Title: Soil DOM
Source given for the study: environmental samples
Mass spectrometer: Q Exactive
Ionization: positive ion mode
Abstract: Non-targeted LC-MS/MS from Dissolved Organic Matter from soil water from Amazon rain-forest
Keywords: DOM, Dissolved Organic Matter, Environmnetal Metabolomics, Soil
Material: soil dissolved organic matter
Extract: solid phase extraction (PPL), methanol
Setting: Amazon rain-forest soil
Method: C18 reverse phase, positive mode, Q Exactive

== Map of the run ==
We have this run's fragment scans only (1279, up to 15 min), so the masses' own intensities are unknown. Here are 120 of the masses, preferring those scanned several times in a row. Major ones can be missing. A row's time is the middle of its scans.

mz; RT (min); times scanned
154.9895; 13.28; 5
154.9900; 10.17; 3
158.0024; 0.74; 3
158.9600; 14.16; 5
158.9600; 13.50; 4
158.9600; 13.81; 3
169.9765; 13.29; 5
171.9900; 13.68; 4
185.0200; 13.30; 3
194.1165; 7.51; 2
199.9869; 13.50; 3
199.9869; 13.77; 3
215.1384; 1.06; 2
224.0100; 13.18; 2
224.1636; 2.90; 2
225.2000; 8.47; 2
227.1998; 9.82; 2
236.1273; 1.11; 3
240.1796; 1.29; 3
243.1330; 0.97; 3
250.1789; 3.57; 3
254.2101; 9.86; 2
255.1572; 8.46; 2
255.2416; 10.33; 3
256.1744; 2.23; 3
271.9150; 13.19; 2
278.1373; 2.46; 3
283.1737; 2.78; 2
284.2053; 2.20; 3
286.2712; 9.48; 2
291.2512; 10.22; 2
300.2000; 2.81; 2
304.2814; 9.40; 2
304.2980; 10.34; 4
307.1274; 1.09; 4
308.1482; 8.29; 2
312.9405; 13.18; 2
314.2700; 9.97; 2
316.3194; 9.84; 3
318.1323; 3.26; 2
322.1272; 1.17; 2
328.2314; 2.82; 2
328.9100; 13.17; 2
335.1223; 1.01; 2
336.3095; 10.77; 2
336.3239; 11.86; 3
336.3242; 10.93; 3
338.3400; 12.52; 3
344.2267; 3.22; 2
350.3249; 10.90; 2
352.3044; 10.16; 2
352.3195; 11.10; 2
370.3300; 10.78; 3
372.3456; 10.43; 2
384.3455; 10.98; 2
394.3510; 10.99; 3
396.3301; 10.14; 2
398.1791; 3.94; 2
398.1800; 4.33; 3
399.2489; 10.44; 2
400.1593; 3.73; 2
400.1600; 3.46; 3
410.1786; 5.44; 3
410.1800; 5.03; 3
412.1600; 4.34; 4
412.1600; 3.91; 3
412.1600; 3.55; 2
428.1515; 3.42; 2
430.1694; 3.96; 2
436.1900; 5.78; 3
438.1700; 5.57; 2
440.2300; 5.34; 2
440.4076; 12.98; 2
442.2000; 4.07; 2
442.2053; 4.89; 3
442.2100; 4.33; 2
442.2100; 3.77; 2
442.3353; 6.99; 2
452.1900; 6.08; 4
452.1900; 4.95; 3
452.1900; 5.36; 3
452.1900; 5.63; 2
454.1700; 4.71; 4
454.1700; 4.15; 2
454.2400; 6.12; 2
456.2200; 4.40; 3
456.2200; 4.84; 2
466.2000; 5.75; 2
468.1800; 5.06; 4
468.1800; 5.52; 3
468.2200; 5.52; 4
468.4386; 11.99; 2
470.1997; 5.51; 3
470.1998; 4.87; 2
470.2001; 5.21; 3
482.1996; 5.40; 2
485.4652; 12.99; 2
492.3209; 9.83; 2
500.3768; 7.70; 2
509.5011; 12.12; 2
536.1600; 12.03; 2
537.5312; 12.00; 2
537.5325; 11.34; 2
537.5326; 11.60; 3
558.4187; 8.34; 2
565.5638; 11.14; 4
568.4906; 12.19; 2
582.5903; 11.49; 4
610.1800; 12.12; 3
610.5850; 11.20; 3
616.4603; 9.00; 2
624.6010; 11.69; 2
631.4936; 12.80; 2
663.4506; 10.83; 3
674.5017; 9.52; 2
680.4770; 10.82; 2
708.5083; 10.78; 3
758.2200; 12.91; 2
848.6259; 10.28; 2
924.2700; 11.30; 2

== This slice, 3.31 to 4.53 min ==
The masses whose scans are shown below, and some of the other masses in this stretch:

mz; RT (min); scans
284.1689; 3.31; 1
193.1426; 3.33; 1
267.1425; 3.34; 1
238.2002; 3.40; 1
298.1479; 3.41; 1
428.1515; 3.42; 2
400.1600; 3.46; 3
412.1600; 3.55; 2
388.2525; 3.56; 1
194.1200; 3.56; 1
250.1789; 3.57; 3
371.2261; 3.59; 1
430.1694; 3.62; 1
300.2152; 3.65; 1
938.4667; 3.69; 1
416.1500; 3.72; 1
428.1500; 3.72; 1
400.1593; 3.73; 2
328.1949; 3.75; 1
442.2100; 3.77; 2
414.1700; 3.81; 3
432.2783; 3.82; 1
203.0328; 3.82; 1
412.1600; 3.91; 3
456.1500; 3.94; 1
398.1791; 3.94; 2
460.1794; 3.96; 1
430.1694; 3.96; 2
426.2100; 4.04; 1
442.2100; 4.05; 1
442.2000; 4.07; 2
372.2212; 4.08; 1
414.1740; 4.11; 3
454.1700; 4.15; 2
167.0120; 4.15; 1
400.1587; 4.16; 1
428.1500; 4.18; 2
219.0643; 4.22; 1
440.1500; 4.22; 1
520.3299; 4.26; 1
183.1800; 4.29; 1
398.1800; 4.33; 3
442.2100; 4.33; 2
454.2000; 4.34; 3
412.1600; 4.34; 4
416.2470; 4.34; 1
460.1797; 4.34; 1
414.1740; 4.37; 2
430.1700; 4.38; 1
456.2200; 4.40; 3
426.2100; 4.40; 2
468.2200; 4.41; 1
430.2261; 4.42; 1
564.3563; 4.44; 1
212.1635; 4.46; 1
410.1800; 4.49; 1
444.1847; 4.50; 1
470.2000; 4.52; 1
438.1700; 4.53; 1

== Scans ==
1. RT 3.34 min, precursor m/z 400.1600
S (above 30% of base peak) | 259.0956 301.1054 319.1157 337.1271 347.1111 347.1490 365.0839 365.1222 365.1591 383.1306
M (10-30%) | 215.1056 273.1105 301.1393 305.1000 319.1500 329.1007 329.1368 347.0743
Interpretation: Likely formula C18H22O9 ([M+NH4]+, ion C18H26NO9+). Confidence 0.96.
Assigned peaks: 365.1222 = C18H21O8+ (loss of H2O + NH3) | 347.1111 = C18H19O7+ (loss of 2 H2O + NH3) | 337.1271 = C17H21O7+ (loss of CH5NO2) | 329.1007 = C18H17O6+ | 319.1157 = C17H19O6+ | 305.1000 = C16H17O6+ | 301.1054 = C17H17O5+ | 273.1105 = C16H17O4+ | 259.0956 = C15H15O4+ | 215.1056 = C14H15O2+

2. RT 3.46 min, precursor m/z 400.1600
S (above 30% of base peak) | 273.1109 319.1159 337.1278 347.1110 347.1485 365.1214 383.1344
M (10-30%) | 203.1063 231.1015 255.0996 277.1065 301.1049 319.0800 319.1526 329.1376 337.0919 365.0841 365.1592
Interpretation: Likely formula C18H22O9 ([M+NH4]+, ion C18H26NO9+). Confidence 0.94.
Assigned peaks: 365.1214 = C18H21O8+ (loss of H2O + NH3) | 347.1110 = C18H19O7+ (loss of 2 H2O + NH3) | 337.1278 = C17H21O7+ (loss of CH5NO2) | 319.1159 = C17H19O6+ | 319.0800 = C16H15O7+ | 301.1049 = C17H17O5+ | 277.1065 = C15H17O5+ | 273.1109 = C16H17O4+ | 255.0996 = C16H15O3+ | 231.1015 = C14H15O3+ | 203.1063 = C13H15O2+

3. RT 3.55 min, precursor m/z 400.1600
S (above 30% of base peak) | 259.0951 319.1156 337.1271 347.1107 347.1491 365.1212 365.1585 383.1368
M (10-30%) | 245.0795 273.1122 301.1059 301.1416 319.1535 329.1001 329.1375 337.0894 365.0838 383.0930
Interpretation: Likely formula C18H22O9 ([M+NH4]+, ion C18H26NO9+). Confidence 0.95.
Assigned peaks: 365.1212 = C18H21O8+ (loss of H2O + NH3) | 347.1107 = C18H19O7+ (loss of 2 H2O + NH3) | 337.1271 = C17H21O7+ (loss of CH5NO2) | 337.0894 = C16H17O8+ | 329.1001 = C18H17O6+ | 319.1156 = C17H19O6+ | 301.1059 = C17H17O5+ | 259.0951 = C15H15O4+

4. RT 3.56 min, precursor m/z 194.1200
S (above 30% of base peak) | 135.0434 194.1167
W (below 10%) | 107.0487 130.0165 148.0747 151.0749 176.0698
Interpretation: No confident formula. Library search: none.

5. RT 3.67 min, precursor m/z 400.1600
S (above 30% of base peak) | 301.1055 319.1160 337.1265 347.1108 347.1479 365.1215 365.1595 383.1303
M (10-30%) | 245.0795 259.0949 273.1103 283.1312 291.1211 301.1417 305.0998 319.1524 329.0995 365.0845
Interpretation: Likely formula C18H22O9 ([M+NH4]+, ion C18H26NO9+). Confidence 0.96.
Assigned peaks: 365.1215 = C18H21O8+ (loss of H2O + NH3) | 347.1108 = C18H19O7+ (loss of 2 H2O + NH3) | 337.1265 = C17H21O7+ (loss of CH5NO2) | 329.0995 = C18H17O6+ | 319.1160 = C17H19O6+ | 305.0998 = C16H17O6+ | 301.1055 = C17H17O5+ | 291.1211 = C16H19O5+ | 273.1103 = C16H17O4+ | 259.0949 = C15H15O4+

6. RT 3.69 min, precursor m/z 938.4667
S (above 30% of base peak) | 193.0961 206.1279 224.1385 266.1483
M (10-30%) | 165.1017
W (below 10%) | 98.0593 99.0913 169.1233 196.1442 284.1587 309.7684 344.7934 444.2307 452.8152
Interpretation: Small ions: 165.1017 C9H13N2O+, 98.0593 C5H8NO+. No confident formula. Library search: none.

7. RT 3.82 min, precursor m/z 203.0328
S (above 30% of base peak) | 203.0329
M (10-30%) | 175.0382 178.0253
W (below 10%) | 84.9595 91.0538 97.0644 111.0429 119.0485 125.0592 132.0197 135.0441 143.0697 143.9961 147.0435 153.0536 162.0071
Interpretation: The ion is C11H7O4+. Confidence 1.00.
Assigned peaks: 203.0329 = C11H7O4+ precursor | 178.0253 = C9H6O4+• | 175.0382 = C10H7O3+ (loss of CO) | 119.0485 = C8H7O+ (loss of C3O3)

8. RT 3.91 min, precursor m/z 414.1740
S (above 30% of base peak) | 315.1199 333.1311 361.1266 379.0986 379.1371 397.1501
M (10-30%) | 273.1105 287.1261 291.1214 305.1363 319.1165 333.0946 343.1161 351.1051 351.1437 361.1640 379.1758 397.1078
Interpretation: Likely formula C19H24O9 ([M+NH4]+, ion C19H28NO9+). Confidence 0.97.
Assigned peaks: 379.1371 = C19H23O8+ (loss of H2O + NH3) | 361.1266 = C19H21O7+ (loss of 2 H2O + NH3) | 351.1051 = C17H19O8+ | 343.1161 = C19H19O6+ | 333.1311 = C18H21O6+ | 333.0946 = C17H17O7+ | 319.1165 = C17H19O6+ | 305.1363 = C17H21O5+ | 291.1214 = C16H19O5+ | 287.1261 = C17H19O4+ | 273.1105 = C16H17O4+

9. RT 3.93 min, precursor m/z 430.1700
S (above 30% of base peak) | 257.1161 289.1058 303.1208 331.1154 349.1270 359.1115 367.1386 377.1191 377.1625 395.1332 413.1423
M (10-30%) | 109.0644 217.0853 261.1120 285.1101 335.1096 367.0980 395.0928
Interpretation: Likely formula C19H24O10 ([M+NH4]+, ion C19H28NO10+). Confidence 0.95.
Assigned peaks: 413.1423 = C19H25O10+ (loss of NH3) | 395.1332 = C19H23O9+ (loss of H2O + NH3) | 359.1115 = C19H19O7+ | 349.1270 = C18H21O7+ | 331.1154 = C18H19O6+ | 303.1208 = C17H19O5+ | 289.1058 = C16H17O5+ | 285.1101 = C17H17O4+ | 261.1120 = C15H17O4+ | 257.1161 = C16H17O3+ | 217.0853 = C13H13O3+ | 109.0644 = C7H9O+

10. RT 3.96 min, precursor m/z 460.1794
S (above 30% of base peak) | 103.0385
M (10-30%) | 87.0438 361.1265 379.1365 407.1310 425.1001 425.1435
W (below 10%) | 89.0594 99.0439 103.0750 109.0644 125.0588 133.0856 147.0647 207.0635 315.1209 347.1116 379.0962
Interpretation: Ion formula probably C20H30NO11+. Confidence 0.67.
Assigned peaks: 425.1435 = C20H25O10+ (loss of H2O + NH3) | 407.1310 = C20H23O9+ (loss of 2 H2O + NH3) | 379.1365 = C19H23O8+ | 361.1265 = C19H21O7+ | 347.1116 = C18H19O7+ | 315.1209 = C18H19O5+ | 147.0647 = C6H11O4+ | 133.0856 = C6H13O3+ | 125.0588 = C7H9O2+ | 109.0644 = C7H9O+ | 103.0750 = C5H11O2+ | 103.0385 = C4H7O3+ | 99.0439 = C5H7O2+ | 89.0594 = C4H9O2+ | 87.0438 = C4H7O2+

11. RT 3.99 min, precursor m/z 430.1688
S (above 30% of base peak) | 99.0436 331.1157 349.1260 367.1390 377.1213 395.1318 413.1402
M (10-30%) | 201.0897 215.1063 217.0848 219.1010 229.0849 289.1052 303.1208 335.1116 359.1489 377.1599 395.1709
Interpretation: Likely formula C19H24O10 ([M+NH4]+, ion C19H28NO10+). Confidence 0.93.
Assigned peaks: 395.1318 = C19H23O9+ (loss of H2O + NH3) | 377.1213 = C19H21O8+ (loss of 2 H2O + NH3) | 349.1260 = C18H21O7+ | 335.1116 = C17H19O7+ | 331.1157 = C18H19O6+ | 303.1208 = C17H19O5+ | 289.1052 = C16H17O5+ | 229.0849 = C14H13O3+ | 219.1010 = C13H15O3+ | 217.0848 = C13H13O3+ | 215.1063 = C14H15O2+ | 201.0897 = C13H13O2+ | 99.0436 = C5H7O2+

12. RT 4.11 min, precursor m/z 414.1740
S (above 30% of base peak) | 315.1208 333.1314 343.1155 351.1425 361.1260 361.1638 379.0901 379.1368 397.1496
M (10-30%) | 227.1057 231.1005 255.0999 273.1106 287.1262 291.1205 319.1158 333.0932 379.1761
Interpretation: Likely formula C19H24O9 ([M+NH4]+, ion C19H28NO9+). Confidence 0.95.
Assigned peaks: 379.1368 = C19H23O8+ (loss of H2O + NH3) | 361.1260 = C19H21O7+ (loss of 2 H2O + NH3) | 351.1425 = C18H23O7+ (loss of CH5NO2) | 343.1155 = C19H19O6+ | 333.1314 = C18H21O6+ | 319.1158 = C17H19O6+ | 315.1208 = C18H19O5+ | 291.1205 = C16H19O5+ | 287.1262 = C17H19O4+ | 273.1106 = C16H17O4+ | 255.0999 = C16H15O3+ | 231.1005 = C14H15O3+ | 227.1057 = C15H15O2+

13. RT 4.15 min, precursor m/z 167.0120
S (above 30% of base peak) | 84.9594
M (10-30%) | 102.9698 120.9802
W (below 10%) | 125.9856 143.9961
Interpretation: Reads as inorganic or metal-containing ion. Confidence 0.80.

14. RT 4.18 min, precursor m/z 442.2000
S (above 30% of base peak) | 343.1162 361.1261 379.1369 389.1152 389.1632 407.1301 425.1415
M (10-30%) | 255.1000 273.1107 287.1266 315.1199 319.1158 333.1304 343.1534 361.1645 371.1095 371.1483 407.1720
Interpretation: Reads as metal adduct ion. Confidence 0.55.

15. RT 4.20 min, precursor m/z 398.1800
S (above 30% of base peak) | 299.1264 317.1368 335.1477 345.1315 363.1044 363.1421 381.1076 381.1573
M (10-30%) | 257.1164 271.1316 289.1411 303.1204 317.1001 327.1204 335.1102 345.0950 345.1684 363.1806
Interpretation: Likely formula C19H24O8 ([M+NH4]+, ion C19H28NO8+). Confidence 0.92.
Assigned peaks: 363.1421 = C19H23O7+ (loss of H2O + NH3) | 345.1315 = C19H21O6+ (loss of 2 H2O + NH3) | 335.1477 = C18H23O6+ (loss of CH5NO2) | 335.1102 = C17H19O7+ | 327.1204 = C19H19O5+ | 317.1368 = C18H21O5+ | 317.1001 = C17H17O6+ | 303.1204 = C17H19O5+ | 299.1264 = C18H19O4+ | 271.1316 = C17H19O3+ | 257.1164 = C16H17O3+

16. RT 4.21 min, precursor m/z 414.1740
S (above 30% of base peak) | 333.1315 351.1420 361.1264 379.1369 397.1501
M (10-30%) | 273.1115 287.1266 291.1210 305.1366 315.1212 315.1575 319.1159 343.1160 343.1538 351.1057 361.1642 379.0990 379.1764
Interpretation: Likely formula C19H24O9 ([M+NH4]+, ion C19H28NO9+). Confidence 0.97.
Assigned peaks: 379.1369 = C19H23O8+ (loss of H2O + NH3) | 361.1264 = C19H21O7+ (loss of 2 H2O + NH3) | 351.1420 = C18H23O7+ (loss of CH5NO2) | 351.1057 = C17H19O8+ | 343.1160 = C19H19O6+ | 333.1315 = C18H21O6+ | 319.1159 = C17H19O6+ | 315.1212 = C18H19O5+ | 305.1366 = C17H21O5+ | 291.1210 = C16H19O5+ | 287.1266 = C17H19O4+ | 273.1115 = C16H17O4+

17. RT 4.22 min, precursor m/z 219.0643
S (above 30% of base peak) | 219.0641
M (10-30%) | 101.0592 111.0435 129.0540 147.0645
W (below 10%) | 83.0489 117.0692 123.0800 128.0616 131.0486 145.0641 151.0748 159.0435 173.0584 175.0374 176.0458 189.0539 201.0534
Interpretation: The ion is C12H11O4+. Confidence 1.00.
Assigned peaks: 219.0641 = C12H11O4+ precursor | 201.0534 = C12H9O3+ (loss of H2O) | 189.0539 = C11H9O3+ (loss of CH2O) | 176.0458 = C10H8O3+• | 175.0374 = C10H7O3+ (loss of C2H4O) | 173.0584 = C11H9O2+ (loss of CH2O2) | 159.0435 = C10H7O2+ (loss of C2H4O2) | 145.0641 = C10H9O+ (loss of C2H2O3) | 131.0486 = C9H7O+ (loss of C3H4O3) | 128.0616 = C10H8+• | 117.0692 = C9H9+ | 111.0435 = C6H7O2+ | 83.0489 = C5H7O+

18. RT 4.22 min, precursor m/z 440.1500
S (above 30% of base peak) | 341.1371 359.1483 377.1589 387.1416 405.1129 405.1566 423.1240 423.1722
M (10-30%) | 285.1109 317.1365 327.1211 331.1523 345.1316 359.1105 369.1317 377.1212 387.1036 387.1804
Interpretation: Neutral losses: NH3 to 423.1240, H2O + NH3 to 405.1129. No confident formula. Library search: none.

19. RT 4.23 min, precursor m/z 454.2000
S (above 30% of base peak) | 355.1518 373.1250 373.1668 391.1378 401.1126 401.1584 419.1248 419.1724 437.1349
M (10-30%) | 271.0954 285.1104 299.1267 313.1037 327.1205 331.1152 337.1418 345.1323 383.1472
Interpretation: Reads as metal adduct ion. Confidence 0.56.

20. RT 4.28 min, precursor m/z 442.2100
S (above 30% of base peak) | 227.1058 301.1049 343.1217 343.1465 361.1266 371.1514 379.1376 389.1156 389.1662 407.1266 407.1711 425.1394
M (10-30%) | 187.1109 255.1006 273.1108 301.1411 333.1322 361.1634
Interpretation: Likely calcium adduct ion: CaC17H39N2O6Cl+. Confidence 0.62.

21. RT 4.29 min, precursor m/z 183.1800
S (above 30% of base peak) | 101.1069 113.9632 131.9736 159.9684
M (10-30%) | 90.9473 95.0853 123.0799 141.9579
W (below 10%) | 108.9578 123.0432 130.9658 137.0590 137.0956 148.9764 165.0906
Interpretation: No confident formula. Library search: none.

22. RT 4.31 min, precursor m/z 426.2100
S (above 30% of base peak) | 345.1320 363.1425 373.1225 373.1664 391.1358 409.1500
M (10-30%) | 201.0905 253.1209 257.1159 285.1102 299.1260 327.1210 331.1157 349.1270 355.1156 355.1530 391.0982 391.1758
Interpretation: Likely formula C21H28O8 ([M+NH4]+, ion C21H32NO8+).

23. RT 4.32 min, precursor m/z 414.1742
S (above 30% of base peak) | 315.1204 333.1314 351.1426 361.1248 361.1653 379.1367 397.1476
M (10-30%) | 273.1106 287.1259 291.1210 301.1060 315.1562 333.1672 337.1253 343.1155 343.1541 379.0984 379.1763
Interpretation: Likely formula C19H24O9 ([M+NH4]+, ion C19H28NO9+). Confidence 0.96.
Assigned peaks: 397.1476 = C19H25O9+ (loss of NH3) | 379.1367 = C19H23O8+ (loss of H2O + NH3) | 351.1426 = C18H23O7+ (loss of CH5NO2) | 343.1155 = C19H19O6+ | 333.1314 = C18H21O6+ | 315.1204 = C18H19O5+ | 301.1060 = C17H17O5+ | 291.1210 = C16H19O5+ | 287.1259 = C17H19O4+ | 273.1106 = C16H17O4+

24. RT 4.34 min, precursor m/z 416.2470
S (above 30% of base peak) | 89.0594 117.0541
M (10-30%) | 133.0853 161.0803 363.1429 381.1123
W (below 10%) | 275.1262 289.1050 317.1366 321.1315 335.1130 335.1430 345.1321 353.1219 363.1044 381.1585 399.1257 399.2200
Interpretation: Tentatively COC(=O)COCCOCCOCCOCCOCCOCCOCCO or a related isomer (C17H34O10, [M+NH4]+). Confidence 0.52.
Ranked candidates for C17H34O10 [M+NH4]+: 38% COC(=O)COCCOCCOCCOCCOCCOCCOCCO | 62% something else
Assigned peaks: 399.2200 = C17H35O10+ (loss of NH3) | 161.0803 = C7H13O4+ | 133.0853 = C6H13O3+ | 117.0541 = C5H9O3+ | 89.0594 = C4H9O2+

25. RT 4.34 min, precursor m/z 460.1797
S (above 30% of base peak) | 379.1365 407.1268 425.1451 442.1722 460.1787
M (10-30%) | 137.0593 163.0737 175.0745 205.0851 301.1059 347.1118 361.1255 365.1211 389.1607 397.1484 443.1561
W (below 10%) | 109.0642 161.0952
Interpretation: Ion formula probably C20H30NO11+. Confidence 0.81.
Assigned peaks: 460.1787 = C20H30NO11+ precursor | 397.1484 = C19H25O9+ (loss of CH5NO2) | 379.1365 = C19H23O8+ | 365.1211 = C18H21O8+ | 361.1255 = C19H21O7+ | 347.1118 = C18H19O7+ | 301.1059 = C17H17O5+ | 205.0851 = C12H13O3+ | 175.0745 = C11H11O2+ | 163.0737 = C10H11O2+ | 161.0952 = C11H13O+ | 137.0593 = C8H9O2+ | 109.0642 = C7H9O+

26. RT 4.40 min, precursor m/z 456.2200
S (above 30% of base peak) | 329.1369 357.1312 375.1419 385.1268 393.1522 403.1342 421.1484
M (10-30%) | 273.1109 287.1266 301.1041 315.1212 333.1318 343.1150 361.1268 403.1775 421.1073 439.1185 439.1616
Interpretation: Likely formula C22H30O9 ([M+NH4]+, ion C22H34NO9+).

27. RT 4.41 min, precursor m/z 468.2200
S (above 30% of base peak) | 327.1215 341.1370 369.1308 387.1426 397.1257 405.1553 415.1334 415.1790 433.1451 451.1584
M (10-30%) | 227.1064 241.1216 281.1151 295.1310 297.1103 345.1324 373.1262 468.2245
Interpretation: Ion formula probably C23H34NO9+. This scan alone may not settle the call.

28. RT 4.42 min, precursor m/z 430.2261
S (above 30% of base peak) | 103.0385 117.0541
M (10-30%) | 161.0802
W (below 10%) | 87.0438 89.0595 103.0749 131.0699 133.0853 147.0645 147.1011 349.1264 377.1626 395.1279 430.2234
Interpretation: Likely COC(=O)COCCOCCOCCOCCOCCOCCOCC(=O)O (C17H32O11, [M+NH4]+). Confidence 0.74. Class: Carboxylic acids and derivatives.
Ranked candidates for C17H32O11 [M+NH4]+: 74% COC(=O)COCCOCCOCCOCCOCCOCCOCC(=O)O | 26% something else
Assigned peaks: 430.2234 = C17H36NO11+ precursor | 161.0802 = C7H13O4+ (piece *CCOCCOCC(=O)OC) | 147.0645 = C6H11O4+ | 117.0541 = C5H9O3+ (piece *CCOCC(=O)OC) | 103.0749 = C5H11O2+ | 103.0385 = C4H7O3+ | 87.0438 = C4H7O2+

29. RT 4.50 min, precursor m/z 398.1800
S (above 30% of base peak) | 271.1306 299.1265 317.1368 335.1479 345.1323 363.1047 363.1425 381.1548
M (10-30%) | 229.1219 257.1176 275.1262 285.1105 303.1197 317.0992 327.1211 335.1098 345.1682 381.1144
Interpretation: Likely formula C19H24O8 ([M+NH4]+, ion C19H28NO8+). Confidence 0.96.
Assigned peaks: 363.1425 = C19H23O7+ (loss of H2O + NH3) | 345.1323 = C19H21O6+ (loss of 2 H2O + NH3) | 335.1479 = C18H23O6+ (loss of CH5NO2) | 327.1211 = C19H19O5+ | 317.1368 = C18H21O5+ | 299.1265 = C18H19O4+ | 285.1105 = C17H17O4+ | 275.1262 = C16H19O4+ | 229.1219 = C15H17O2+

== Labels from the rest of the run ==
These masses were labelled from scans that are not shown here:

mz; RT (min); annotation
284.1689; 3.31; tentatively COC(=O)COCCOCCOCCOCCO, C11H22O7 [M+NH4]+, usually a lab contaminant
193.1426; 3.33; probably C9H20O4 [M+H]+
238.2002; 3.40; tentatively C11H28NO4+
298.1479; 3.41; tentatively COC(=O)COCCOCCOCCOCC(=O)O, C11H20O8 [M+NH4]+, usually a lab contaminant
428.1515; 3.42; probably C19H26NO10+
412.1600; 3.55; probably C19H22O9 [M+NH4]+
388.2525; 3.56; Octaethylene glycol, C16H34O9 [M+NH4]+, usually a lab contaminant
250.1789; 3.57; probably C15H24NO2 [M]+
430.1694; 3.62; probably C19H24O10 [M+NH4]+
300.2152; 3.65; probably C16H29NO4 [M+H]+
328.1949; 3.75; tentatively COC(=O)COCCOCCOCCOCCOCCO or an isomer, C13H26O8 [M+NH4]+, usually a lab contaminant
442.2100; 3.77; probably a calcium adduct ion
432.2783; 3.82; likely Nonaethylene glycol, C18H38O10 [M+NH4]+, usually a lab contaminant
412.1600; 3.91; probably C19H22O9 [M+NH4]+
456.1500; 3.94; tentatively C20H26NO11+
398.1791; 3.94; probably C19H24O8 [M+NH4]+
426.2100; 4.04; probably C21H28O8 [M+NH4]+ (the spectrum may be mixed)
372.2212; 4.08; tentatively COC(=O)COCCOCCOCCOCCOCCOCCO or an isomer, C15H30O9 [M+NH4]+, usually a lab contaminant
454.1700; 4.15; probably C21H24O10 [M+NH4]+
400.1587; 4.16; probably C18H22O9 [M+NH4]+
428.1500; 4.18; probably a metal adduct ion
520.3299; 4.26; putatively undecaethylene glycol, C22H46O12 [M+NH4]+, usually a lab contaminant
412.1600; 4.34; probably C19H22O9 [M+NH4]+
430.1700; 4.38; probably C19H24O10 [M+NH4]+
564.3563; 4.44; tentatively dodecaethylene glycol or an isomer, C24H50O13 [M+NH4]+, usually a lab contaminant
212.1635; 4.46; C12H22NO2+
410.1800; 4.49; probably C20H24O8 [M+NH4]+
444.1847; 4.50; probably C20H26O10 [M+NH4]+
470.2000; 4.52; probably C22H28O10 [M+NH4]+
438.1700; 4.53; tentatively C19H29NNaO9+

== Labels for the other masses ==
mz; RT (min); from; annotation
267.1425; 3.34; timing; probably [M+H]+ of the molecule that gives 284.1689 (tentatively COC(=O)COCCOCCOCCOCCO), usually a lab contaminant
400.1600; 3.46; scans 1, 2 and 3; probably C18H22O9 [M+NH4]+
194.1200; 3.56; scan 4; unknown
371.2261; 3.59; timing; probably [M+H]+ of the molecule that gives 388.2525 (Octaethylene glycol), usually a lab contaminant
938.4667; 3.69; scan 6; unknown
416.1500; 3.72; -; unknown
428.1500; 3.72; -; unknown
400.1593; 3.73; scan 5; probably C18H22O9 [M+NH4]+
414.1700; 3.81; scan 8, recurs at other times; probably C19H24O9 [M+NH4]+ (perhaps background, or a peak's tail)
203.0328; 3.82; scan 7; C11H7O4+
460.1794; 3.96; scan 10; tentatively C20H30NO11+
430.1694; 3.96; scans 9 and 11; probably C19H24O10 [M+NH4]+
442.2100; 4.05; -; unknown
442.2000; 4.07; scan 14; probably a metal adduct ion
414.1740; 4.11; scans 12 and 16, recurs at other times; probably C19H24O9 [M+NH4]+ (perhaps background, or a peak's tail)
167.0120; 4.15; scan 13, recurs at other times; probably an inorganic or metal-containing ion (perhaps background, or a peak's tail)
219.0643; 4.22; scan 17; C12H11O4+
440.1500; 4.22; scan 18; unknown
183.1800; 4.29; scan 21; unknown
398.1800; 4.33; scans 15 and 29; probably C19H24O8 [M+NH4]+
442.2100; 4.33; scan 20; probably a calcium adduct ion
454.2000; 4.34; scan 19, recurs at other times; probably a metal adduct ion (perhaps background, or a peak's tail)
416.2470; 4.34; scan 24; tentatively COC(=O)COCCOCCOCCOCCOCCOCCOCCO or an isomer, C17H34O10 [M+NH4]+, usually a lab contaminant
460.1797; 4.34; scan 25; tentatively C20H30NO11+
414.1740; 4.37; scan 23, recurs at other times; probably C19H24O9 [M+NH4]+ (perhaps background, or a peak's tail)
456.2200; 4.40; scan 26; probably C22H30O9 [M+NH4]+
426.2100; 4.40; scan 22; probably C21H28O8 [M+NH4]+
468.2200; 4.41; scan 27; tentatively C23H34NO9+
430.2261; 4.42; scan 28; likely COC(=O)COCCOCCOCCOCCOCCOCCOCC(=O)O, C17H32O11 [M+NH4]+, usually a lab contaminant

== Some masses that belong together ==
- At 3.31 min, 2 masses probably come from one molecule, tentatively COC(=O)COCCOCCOCCOCCO (C11H22O7), usually a lab contaminant: 284.1689 [M+NH4]+ and 267.1425 [M+H]+.
- At 3.56 min, 2 masses probably come from one molecule, Octaethylene glycol (C16H34O9), usually a lab contaminant: 388.2525 [M+NH4]+ and 371.2261 [M+H]+.